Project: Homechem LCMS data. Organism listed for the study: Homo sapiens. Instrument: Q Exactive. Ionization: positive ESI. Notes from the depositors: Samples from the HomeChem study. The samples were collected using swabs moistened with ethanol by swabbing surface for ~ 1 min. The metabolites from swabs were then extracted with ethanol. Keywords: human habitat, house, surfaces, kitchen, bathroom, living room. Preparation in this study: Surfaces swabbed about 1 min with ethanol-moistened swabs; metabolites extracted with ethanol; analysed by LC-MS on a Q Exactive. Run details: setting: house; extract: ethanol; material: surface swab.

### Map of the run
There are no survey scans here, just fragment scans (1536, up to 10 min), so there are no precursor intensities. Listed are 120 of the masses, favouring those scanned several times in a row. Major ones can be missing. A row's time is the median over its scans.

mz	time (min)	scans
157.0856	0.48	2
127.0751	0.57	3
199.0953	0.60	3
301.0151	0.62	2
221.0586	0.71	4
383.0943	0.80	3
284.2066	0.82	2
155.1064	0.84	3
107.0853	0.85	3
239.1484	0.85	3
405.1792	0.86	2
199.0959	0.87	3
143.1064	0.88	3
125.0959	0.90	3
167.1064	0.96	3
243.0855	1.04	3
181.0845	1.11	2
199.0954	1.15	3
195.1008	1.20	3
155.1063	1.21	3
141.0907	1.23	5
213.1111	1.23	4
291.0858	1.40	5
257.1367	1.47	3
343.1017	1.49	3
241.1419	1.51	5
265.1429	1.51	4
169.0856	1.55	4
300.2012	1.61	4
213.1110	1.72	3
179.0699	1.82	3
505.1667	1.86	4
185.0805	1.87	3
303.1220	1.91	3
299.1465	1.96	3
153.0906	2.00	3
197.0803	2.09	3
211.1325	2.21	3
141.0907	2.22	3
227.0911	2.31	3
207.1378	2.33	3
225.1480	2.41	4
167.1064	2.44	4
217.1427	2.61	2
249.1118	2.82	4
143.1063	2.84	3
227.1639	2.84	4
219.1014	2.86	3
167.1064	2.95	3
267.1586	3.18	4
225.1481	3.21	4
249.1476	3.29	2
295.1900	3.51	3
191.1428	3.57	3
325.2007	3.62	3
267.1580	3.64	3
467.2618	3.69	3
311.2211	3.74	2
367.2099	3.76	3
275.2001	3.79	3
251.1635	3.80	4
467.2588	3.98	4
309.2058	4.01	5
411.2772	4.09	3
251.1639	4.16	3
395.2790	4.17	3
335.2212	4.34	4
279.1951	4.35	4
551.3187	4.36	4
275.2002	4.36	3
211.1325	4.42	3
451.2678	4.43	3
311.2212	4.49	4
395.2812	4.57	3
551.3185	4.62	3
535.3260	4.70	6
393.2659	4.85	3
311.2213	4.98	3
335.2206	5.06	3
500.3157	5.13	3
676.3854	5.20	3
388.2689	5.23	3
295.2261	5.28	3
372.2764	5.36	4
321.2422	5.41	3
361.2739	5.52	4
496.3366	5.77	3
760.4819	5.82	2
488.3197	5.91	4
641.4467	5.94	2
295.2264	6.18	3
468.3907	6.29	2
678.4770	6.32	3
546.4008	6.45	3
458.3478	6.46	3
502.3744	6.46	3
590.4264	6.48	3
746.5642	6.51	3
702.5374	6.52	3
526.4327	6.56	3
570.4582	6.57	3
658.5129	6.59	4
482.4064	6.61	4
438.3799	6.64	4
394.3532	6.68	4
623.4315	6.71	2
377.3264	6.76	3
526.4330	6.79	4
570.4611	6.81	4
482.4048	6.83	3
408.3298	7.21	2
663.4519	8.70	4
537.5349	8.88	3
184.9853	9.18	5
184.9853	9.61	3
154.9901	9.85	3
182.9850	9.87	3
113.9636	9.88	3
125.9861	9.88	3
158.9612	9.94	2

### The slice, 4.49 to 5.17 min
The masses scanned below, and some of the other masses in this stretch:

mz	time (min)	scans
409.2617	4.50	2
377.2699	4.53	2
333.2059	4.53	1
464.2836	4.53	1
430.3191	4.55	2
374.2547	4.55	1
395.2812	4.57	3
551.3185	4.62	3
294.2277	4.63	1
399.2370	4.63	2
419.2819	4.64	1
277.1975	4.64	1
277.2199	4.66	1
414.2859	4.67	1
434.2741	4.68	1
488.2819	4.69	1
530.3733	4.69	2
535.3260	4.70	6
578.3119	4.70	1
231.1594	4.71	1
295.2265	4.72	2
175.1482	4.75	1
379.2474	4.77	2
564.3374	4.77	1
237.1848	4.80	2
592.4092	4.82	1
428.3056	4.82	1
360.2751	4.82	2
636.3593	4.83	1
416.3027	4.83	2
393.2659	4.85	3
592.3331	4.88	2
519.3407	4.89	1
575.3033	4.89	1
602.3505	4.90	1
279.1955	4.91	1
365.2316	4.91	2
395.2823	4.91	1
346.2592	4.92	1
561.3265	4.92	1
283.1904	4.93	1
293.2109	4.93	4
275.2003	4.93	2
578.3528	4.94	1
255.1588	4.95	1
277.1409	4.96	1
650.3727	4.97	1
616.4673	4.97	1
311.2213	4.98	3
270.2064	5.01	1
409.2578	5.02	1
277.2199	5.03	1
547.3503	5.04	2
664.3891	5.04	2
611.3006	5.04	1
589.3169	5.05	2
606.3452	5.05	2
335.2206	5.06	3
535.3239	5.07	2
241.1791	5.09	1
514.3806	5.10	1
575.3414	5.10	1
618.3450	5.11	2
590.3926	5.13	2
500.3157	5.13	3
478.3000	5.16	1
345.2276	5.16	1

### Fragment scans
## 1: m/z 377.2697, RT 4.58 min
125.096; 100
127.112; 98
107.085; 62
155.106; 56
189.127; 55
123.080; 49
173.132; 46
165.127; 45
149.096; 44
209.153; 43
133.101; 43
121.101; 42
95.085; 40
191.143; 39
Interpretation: Tentative formulas, best first: C23H37O4+, score 0.81. Assuming C23H37O4+: fragment formulas: 209.153 C13H21O2+, 191.143 C13H19O+, 189.127 C13H17O+, 173.132 C13H17+, 165.127 C11H17O+, 155.106 C9H15O2+, 149.096 C10H13O+, 133.101 C10H13+, 127.112 C8H15O+, 123.080 C8H11O+, 107.085 C8H11+, 95.085 C7H11+. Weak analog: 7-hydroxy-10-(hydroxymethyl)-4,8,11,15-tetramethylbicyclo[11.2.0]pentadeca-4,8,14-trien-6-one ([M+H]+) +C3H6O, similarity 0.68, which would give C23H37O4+.

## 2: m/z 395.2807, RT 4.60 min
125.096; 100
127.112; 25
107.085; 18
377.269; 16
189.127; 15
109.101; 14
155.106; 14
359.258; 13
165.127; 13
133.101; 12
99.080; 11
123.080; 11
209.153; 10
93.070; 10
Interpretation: Precursor loses H2O to 377.269. Low-mass fragments fit 165.127 C11H17O+, 155.106 C9H15O2+, 133.101 C10H13+, 127.112 C8H15O+, 123.080 C8H11O+, 109.101 C8H13+, 107.085 C8H11+, 99.080 C6H11O+, 93.070 C7H9+.

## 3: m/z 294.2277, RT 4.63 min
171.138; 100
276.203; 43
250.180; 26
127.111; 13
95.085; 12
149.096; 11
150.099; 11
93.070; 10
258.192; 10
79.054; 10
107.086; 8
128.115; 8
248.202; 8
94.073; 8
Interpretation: Low-mass fragments fit 93.070 C7H9+, 79.054 C6H7+.

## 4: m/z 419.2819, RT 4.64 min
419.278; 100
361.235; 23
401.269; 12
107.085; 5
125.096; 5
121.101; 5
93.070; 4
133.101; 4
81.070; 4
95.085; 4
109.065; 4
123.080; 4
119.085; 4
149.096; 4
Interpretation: Low-mass fragments fit 149.096 C10H13O+, 133.101 C10H13+, 123.080 C8H11O+, 119.085 C9H11+, 109.065 C7H9O+, 107.085 C8H11+, 95.085 C7H11+, 93.070 C7H9+, 81.070 C6H9+.

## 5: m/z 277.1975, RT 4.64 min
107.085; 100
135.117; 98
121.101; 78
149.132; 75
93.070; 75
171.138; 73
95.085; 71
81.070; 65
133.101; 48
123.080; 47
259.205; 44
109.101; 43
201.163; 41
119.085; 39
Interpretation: Low-mass fragments fit 149.132 C11H17+, 135.117 C10H15+, 133.101 C10H13+, 119.085 C9H11+, 109.101 C8H13+, 107.085 C8H11+, 95.085 C7H11+, 93.070 C7H9+, 81.070 C6H9+.

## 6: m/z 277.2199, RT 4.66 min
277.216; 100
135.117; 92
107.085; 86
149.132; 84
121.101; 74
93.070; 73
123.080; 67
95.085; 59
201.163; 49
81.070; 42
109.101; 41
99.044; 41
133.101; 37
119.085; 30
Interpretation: No confident match or formula.

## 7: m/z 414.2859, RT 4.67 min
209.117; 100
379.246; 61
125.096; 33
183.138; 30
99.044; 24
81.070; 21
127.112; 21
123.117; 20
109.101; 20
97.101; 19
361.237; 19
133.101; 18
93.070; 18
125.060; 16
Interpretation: C22H40NO6+; most likely C22H36O6 as [M+NH4]+. No structure assigned. A better scan would help confirm this.
Fragment ions: 379.246 = C22H35O5+ | 361.237 = C22H33O4+ | 209.117 = C12H17O3+ | 183.138 = C11H19O2+ | 133.101 = C10H13+ | 127.112 = C8H15O+ | 125.060 = C7H9O2+ | 123.117 = C9H15+ | 109.101 = C8H13+ | 99.044 = C5H7O2+ | 97.101 = C7H13+ | 93.070 = C7H9+ | 81.070 = C6H9+

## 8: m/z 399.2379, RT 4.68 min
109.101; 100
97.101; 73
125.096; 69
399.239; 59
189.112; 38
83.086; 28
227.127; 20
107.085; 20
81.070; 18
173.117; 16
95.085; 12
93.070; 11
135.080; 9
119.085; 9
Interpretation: C21H35O7+; most likely C21H34O7 as [M+H]+. No structure assigned.
Fragment ions: 399.239 = precursor | 227.127 = C12H19O4+ | 189.112 = C9H17O4+ | 173.117 = C9H17O3+ | 119.085 = C9H11+ | 109.101 = C8H13+ | 107.085 = C8H11+ | 97.101 = C7H13+ | 95.085 = C7H11+ | 93.070 = C7H9+ | 83.086 = C6H11+ | 81.070 = C6H9+

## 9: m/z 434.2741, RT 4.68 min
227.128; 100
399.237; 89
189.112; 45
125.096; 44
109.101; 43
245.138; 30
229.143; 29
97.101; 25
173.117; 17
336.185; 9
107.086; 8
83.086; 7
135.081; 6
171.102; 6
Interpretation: C21H40NO8+; most likely C21H36O8 as [M+NH4]+. No structure assigned.
Fragment ions: 399.237 = C21H35O7+ | 245.138 = C12H21O5+ | 229.143 = C12H21O4+ | 227.128 = C12H19O4+ | 189.112 = C9H17O4+ | 173.117 = C9H17O3+ | 171.102 = C9H15O3+ | 109.101 = C8H13+ | 107.086 = C8H11+ | 97.101 = C7H13+ | 83.086 = C6H11+

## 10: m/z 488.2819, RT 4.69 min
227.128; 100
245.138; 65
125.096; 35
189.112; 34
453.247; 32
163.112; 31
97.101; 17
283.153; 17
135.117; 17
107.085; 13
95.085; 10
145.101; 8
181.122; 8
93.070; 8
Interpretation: Low-mass fragments fit 163.112 C11H15O+, 145.101 C11H13+, 135.117 C10H15+, 107.085 C8H11+, 97.101 C7H13+, 95.085 C7H11+, 93.070 C7H9+.

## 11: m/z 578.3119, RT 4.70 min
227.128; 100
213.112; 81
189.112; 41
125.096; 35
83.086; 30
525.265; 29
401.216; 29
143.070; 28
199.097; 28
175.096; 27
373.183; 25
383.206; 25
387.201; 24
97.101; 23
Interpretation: Low-mass fragments fit 143.070 C7H11O3+, 97.101 C7H13+, 83.086 C6H11+.

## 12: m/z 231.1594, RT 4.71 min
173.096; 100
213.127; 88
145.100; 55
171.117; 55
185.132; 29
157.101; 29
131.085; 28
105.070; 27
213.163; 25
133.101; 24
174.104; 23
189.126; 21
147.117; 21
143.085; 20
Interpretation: Ion formula probably C12H23O4+. A better scan would help confirm this.

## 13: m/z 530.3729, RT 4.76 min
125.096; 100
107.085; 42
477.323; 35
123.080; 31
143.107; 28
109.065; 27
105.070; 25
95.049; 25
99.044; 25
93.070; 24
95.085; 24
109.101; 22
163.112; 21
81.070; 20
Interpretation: Low-mass fragments fit 163.112 C11H15O+, 143.107 C8H15O2+, 123.080 C8H11O+, 109.101 C8H13+, 109.065 C7H9O+, 107.085 C8H11+, 105.070 C8H9+, 99.044 C5H7O2+, 95.085 C7H11+, 95.049 C6H7O+, 93.070 C7H9+, 81.070 C6H9+.

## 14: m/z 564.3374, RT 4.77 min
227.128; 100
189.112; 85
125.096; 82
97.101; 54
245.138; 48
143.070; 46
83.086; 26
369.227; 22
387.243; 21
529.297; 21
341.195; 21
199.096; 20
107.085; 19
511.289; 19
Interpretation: Ion formula probably C27H50NO11+.
Fragment ions: 511.289 = C27H43O9+ | 369.227 = C20H33O6+ | 341.195 = C18H29O6+ | 245.138 = C12H21O5+ | 227.128 = C12H19O4+ | 199.096 = C10H15O4+ | 189.112 = C9H17O4+ | 143.070 = C7H11O3+ | 107.085 = C8H11+ | 97.101 = C7H13+ | 83.086 = C6H11+

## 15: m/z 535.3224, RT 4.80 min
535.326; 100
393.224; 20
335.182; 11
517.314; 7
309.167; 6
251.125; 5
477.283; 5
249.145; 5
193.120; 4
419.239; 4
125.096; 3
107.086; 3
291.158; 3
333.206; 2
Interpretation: Ion formula probably C28H48NaO8+. A better scan would help confirm this.
Fragment ions: 535.326 = precursor | 517.314 = C28H46NaO7+ | 419.239 = C22H36NaO6+ | 393.224 = C20H34NaO6+ | 335.182 = C17H28NaO5+ | 333.206 = C20H29O4+ | 309.167 = C15H26NaO5+ | 291.158 = C17H23O4+ | 251.125 = C12H20NaO4+ | 249.145 = C13H22NaO3+ | 193.120 = C10H18NaO2+ | 107.086 = C8H11+

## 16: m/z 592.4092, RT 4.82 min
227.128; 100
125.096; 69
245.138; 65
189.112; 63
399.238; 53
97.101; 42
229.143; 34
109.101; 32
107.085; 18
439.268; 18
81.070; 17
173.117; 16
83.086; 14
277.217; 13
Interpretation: Low-mass fragments fit 173.117 C9H17O3+, 109.101 C8H13+, 107.085 C8H11+, 97.101 C7H13+, 83.086 C6H11+, 81.070 C6H9+.

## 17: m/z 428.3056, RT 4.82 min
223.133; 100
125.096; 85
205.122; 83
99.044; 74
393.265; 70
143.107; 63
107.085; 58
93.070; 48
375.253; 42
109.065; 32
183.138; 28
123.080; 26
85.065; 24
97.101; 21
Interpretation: Low-mass fragments fit 143.107 C8H15O2+, 123.080 C8H11O+, 109.065 C7H9O+, 107.085 C8H11+, 99.044 C5H7O2+, 97.101 C7H13+, 93.070 C7H9+, 85.065 C5H9O+.

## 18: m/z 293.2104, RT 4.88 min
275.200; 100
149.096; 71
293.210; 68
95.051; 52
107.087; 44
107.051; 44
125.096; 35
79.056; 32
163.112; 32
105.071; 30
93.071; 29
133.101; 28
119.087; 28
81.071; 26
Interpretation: Ion formula C18H29O3+; adduct and structure open. Class: Fatty Acyls. A better scan would help confirm this.
Fragment ions: 293.210 = precursor | 275.200 = C18H27O2+ | 163.112 = C11H15O+ | 149.096 = C10H13O+ | 133.101 = C10H13+

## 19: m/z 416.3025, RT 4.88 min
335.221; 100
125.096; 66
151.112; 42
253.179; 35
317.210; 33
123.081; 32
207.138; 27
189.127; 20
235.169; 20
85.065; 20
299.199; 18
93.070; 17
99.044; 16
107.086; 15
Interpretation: Low-mass fragments fit 151.112 C10H15O+, 123.081 C8H11O+, 107.086 C8H11+, 99.044 C5H7O2+, 93.070 C7H9+, 85.065 C5H9O+.

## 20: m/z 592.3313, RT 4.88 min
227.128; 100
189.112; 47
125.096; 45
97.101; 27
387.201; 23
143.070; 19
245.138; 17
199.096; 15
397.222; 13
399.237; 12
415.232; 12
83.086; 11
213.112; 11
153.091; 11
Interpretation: Ion formula probably C28H50NO12+.
Fragment ions: 415.232 = C21H35O8+ | 399.237 = C21H35O7+ | 397.222 = C21H33O7+ | 387.201 = C19H31O8+ | 245.138 = C12H21O5+ | 227.128 = C12H19O4+ | 213.112 = C11H17O4+ | 199.096 = C10H15O4+ | 189.112 = C9H17O4+ | 153.091 = C9H13O2+ | 143.070 = C7H11O3+ | 97.101 = C7H13+ | 83.086 = C6H11+

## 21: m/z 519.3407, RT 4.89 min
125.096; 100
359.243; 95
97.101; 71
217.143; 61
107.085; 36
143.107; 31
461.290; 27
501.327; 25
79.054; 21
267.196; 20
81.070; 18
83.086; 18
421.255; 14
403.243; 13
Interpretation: Tentative formulas, best first: C29H47N2O6+, score 0.68. Assuming C29H47N2O6+: fragment formulas: 461.290 C27H41O6+, 359.243 C19H35O6+, 267.196 C16H27O3+, 217.143 C11H21O4+, 143.107 C8H15O2+, 107.085 C8H11+, 97.101 C7H13+, 83.086 C6H11+, 81.070 C6H9+, 79.054 C6H7+.

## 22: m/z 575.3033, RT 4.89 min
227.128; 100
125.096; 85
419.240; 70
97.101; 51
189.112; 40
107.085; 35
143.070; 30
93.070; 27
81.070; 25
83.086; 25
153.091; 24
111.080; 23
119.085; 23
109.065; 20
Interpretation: Ion formula probably C28H47O12+.
Fragment ions: 227.128 = C12H19O4+ | 189.112 = C9H17O4+ | 153.091 = C9H13O2+ | 143.070 = C7H11O3+ | 119.085 = C9H11+ | 111.080 = C7H11O+ | 109.065 = C7H9O+ | 107.085 = C8H11+ | 97.101 = C7H13+ | 93.070 = C7H9+ | 83.086 = C6H11+ | 81.070 = C6H9+

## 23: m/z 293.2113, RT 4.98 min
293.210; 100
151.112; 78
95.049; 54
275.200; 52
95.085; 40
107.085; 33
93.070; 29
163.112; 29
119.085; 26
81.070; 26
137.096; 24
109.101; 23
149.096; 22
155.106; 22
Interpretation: Ion formula C18H29O3+; adduct and structure open.
Fragment ions: 293.210 = precursor | 275.200 = C18H27O2+ | 163.112 = C11H15O+ | 155.106 = C9H15O2+ | 151.112 = C10H15O+ | 149.096 = C10H13O+ | 137.096 = C9H13O+ | 119.085 = C9H11+ | 109.101 = C8H13+ | 107.085 = C8H11+ | 95.085 = C7H11+ | 95.049 = C6H7O+ | 93.070 = C7H9+ | 81.070 = C6H9+

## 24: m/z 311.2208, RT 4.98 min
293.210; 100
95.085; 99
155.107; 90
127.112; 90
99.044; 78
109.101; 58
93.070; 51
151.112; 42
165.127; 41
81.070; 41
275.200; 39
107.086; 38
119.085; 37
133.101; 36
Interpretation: Ion formula C18H31O4+; adduct and structure open.
Fragment ions: 293.210 = C18H29O3+ | 275.200 = C18H27O2+ | 165.127 = C11H17O+ | 155.107 = C9H15O2+ | 151.112 = C10H15O+ | 133.101 = C10H13+ | 127.112 = C8H15O+ | 119.085 = C9H11+ | 109.101 = C8H13+ | 107.086 = C8H11+ | 99.044 = C5H7O2+ | 95.085 = C7H11+ | 93.070 = C7H9+ | 81.070 = C6H9+

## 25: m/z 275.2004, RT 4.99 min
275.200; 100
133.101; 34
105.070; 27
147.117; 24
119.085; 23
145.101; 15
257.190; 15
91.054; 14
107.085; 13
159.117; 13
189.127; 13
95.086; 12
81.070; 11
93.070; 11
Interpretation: Ion formula C18H27O2+; adduct and structure open.
Fragment ions: 275.200 = precursor | 257.190 = C18H25O+ | 189.127 = C13H17O+ | 159.117 = C12H15+ | 147.117 = C11H15+ | 145.101 = C11H13+ | 133.101 = C10H13+ | 119.085 = C9H11+ | 107.085 = C8H11+ | 105.070 = C8H9+ | 95.086 = C7H11+ | 93.070 = C7H9+ | 91.054 = C7H7+ | 81.070 = C6H9+

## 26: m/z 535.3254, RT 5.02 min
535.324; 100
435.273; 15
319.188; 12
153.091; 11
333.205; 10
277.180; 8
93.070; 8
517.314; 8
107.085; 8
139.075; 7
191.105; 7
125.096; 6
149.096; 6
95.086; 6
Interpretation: Ion formula C30H47O8+; adduct and structure open.
Fragment ions: 535.324 = precursor | 517.314 = C30H45O7+ | 435.273 = C25H39O6+ | 333.205 = C20H29O4+ | 277.180 = C17H25O3+ | 153.091 = C9H13O2+ | 149.096 = C10H13O+ | 139.075 = C8H11O2+ | 107.085 = C8H11+ | 95.086 = C7H11+ | 93.070 = C7H9+

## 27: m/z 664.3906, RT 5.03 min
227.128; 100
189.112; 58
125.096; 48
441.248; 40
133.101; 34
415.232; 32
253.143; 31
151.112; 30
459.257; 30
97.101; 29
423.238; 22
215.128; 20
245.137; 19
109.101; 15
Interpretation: C32H58NO13+; most likely C32H54O13 as [M+NH4]+. No structure assigned.
Fragment ions: 459.257 = C23H39O9+ | 441.248 = C23H37O8+ | 415.232 = C21H35O8+ | 253.143 = C14H21O4+ | 245.137 = C12H21O5+ | 227.128 = C12H19O4+ | 215.128 = C11H19O4+ | 189.112 = C9H17O4+ | 151.112 = C10H15O+ | 133.101 = C10H13+ | 109.101 = C8H13+ | 97.101 = C7H13+

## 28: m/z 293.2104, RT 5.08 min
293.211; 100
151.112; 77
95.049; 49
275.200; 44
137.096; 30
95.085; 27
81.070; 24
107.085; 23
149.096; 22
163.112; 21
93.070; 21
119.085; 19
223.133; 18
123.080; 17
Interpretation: Ion formula C18H29O3+; adduct and structure open.
Fragment ions: 293.211 = precursor | 275.200 = C18H27O2+ | 223.133 = C13H19O3+ | 163.112 = C11H15O+ | 151.112 = C10H15O+ | 149.096 = C10H13O+ | 137.096 = C9H13O+ | 123.080 = C8H11O+ | 119.085 = C9H11+ | 107.085 = C8H11+ | 95.085 = C7H11+ | 95.049 = C6H7O+ | 93.070 = C7H9+ | 81.070 = C6H9+

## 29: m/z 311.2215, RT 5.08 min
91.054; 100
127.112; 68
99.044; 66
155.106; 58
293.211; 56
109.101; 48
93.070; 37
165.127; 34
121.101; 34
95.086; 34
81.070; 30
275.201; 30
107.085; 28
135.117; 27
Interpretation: Ion formula C18H31O4+; adduct and structure open.
Fragment ions: 293.211 = C18H29O3+ | 275.201 = C18H27O2+ | 165.127 = C11H17O+ | 155.106 = C9H15O2+ | 135.117 = C10H15+ | 127.112 = C8H15O+ | 109.101 = C8H13+ | 107.085 = C8H11+ | 99.044 = C5H7O2+ | 95.086 = C7H11+ | 93.070 = C7H9+ | 91.054 = C7H7+ | 81.070 = C6H9+

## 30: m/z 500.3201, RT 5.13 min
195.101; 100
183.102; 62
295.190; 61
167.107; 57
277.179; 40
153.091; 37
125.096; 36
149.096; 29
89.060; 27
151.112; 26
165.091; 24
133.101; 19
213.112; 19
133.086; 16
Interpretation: C26H46NO8+; most likely C26H42O8 as [M+NH4]+. No structure assigned.
Fragment ions: 295.190 = C17H27O4+ | 277.179 = C17H25O3+ | 213.112 = C11H17O4+ | 195.101 = C11H15O3+ | 183.102 = C10H15O3+ | 167.107 = C10H15O2+ | 165.091 = C10H13O2+ | 153.091 = C9H13O2+ | 151.112 = C10H15O+ | 149.096 = C10H13O+ | 133.101 = C10H13+ | 133.086 = C6H13O3+ | 89.060 = C4H9O2+

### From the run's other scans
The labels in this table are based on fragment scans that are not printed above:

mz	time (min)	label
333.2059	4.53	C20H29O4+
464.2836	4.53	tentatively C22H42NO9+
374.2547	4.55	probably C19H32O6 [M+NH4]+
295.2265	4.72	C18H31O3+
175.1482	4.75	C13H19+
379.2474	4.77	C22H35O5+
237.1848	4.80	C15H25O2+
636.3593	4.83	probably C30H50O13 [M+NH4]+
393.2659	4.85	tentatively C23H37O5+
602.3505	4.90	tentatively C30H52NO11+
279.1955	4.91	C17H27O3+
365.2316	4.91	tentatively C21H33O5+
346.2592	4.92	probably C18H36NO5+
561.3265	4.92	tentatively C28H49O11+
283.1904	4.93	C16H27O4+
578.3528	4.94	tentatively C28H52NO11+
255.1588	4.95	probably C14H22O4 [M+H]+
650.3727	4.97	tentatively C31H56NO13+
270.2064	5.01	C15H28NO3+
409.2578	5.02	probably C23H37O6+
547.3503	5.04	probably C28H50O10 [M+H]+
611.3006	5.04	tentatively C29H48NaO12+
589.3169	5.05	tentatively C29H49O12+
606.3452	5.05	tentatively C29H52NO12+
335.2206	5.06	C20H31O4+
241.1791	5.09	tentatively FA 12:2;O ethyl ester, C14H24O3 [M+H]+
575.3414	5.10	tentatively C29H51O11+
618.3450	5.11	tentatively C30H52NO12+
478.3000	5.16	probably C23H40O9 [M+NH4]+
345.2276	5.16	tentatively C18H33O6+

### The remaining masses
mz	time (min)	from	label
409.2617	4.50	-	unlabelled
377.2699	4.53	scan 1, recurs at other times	unlabelled (perhaps background, or a peak's tail)
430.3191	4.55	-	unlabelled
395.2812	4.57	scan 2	unlabelled
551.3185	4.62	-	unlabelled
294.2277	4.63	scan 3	unlabelled
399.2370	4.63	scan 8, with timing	probably [M+H-H2O]+ of the molecule that gives 434.2741 (C21H36O8)
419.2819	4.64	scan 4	unlabelled
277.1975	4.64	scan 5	unlabelled
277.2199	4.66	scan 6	unlabelled
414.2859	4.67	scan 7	probably C22H36O6 [M+NH4]+
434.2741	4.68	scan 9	probably C21H36O8 [M+NH4]+
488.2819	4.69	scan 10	unlabelled
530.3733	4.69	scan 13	unlabelled
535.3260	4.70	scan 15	tentatively C28H48NaO8+
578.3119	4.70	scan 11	unlabelled
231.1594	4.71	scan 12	tentatively C12H23O4+
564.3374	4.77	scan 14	tentatively C27H50NO11+
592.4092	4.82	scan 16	unlabelled
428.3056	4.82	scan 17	unlabelled
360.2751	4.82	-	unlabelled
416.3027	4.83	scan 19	unlabelled
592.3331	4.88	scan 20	tentatively C28H50NO12+
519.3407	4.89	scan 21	unlabelled
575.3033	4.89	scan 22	tentatively C28H47O12+
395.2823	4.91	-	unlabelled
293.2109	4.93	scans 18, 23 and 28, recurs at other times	probably C18H29O3+ (perhaps background, or a peak's tail)
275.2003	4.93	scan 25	C18H27O2+
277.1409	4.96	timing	probably [M+Na]+ of the molecule that gives 255.1588 (C14H22O4)
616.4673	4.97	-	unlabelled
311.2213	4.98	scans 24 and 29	C18H31O4+
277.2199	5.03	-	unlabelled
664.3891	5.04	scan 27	probably C32H54O13 [M+NH4]+
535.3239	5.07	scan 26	C30H47O8+
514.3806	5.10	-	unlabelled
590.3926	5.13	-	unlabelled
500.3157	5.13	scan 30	probably C26H42O8 [M+NH4]+

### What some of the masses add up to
- At 4.68 min, 2 masses probably come from one molecule, C21H36O8: 434.2741 [M+NH4]+ and 399.2370 [M+H-H2O]+.
- At 4.95 min, 2 masses probably come from one molecule, C14H22O4: 255.1588 [M+H]+ and 277.1409 [M+Na]+.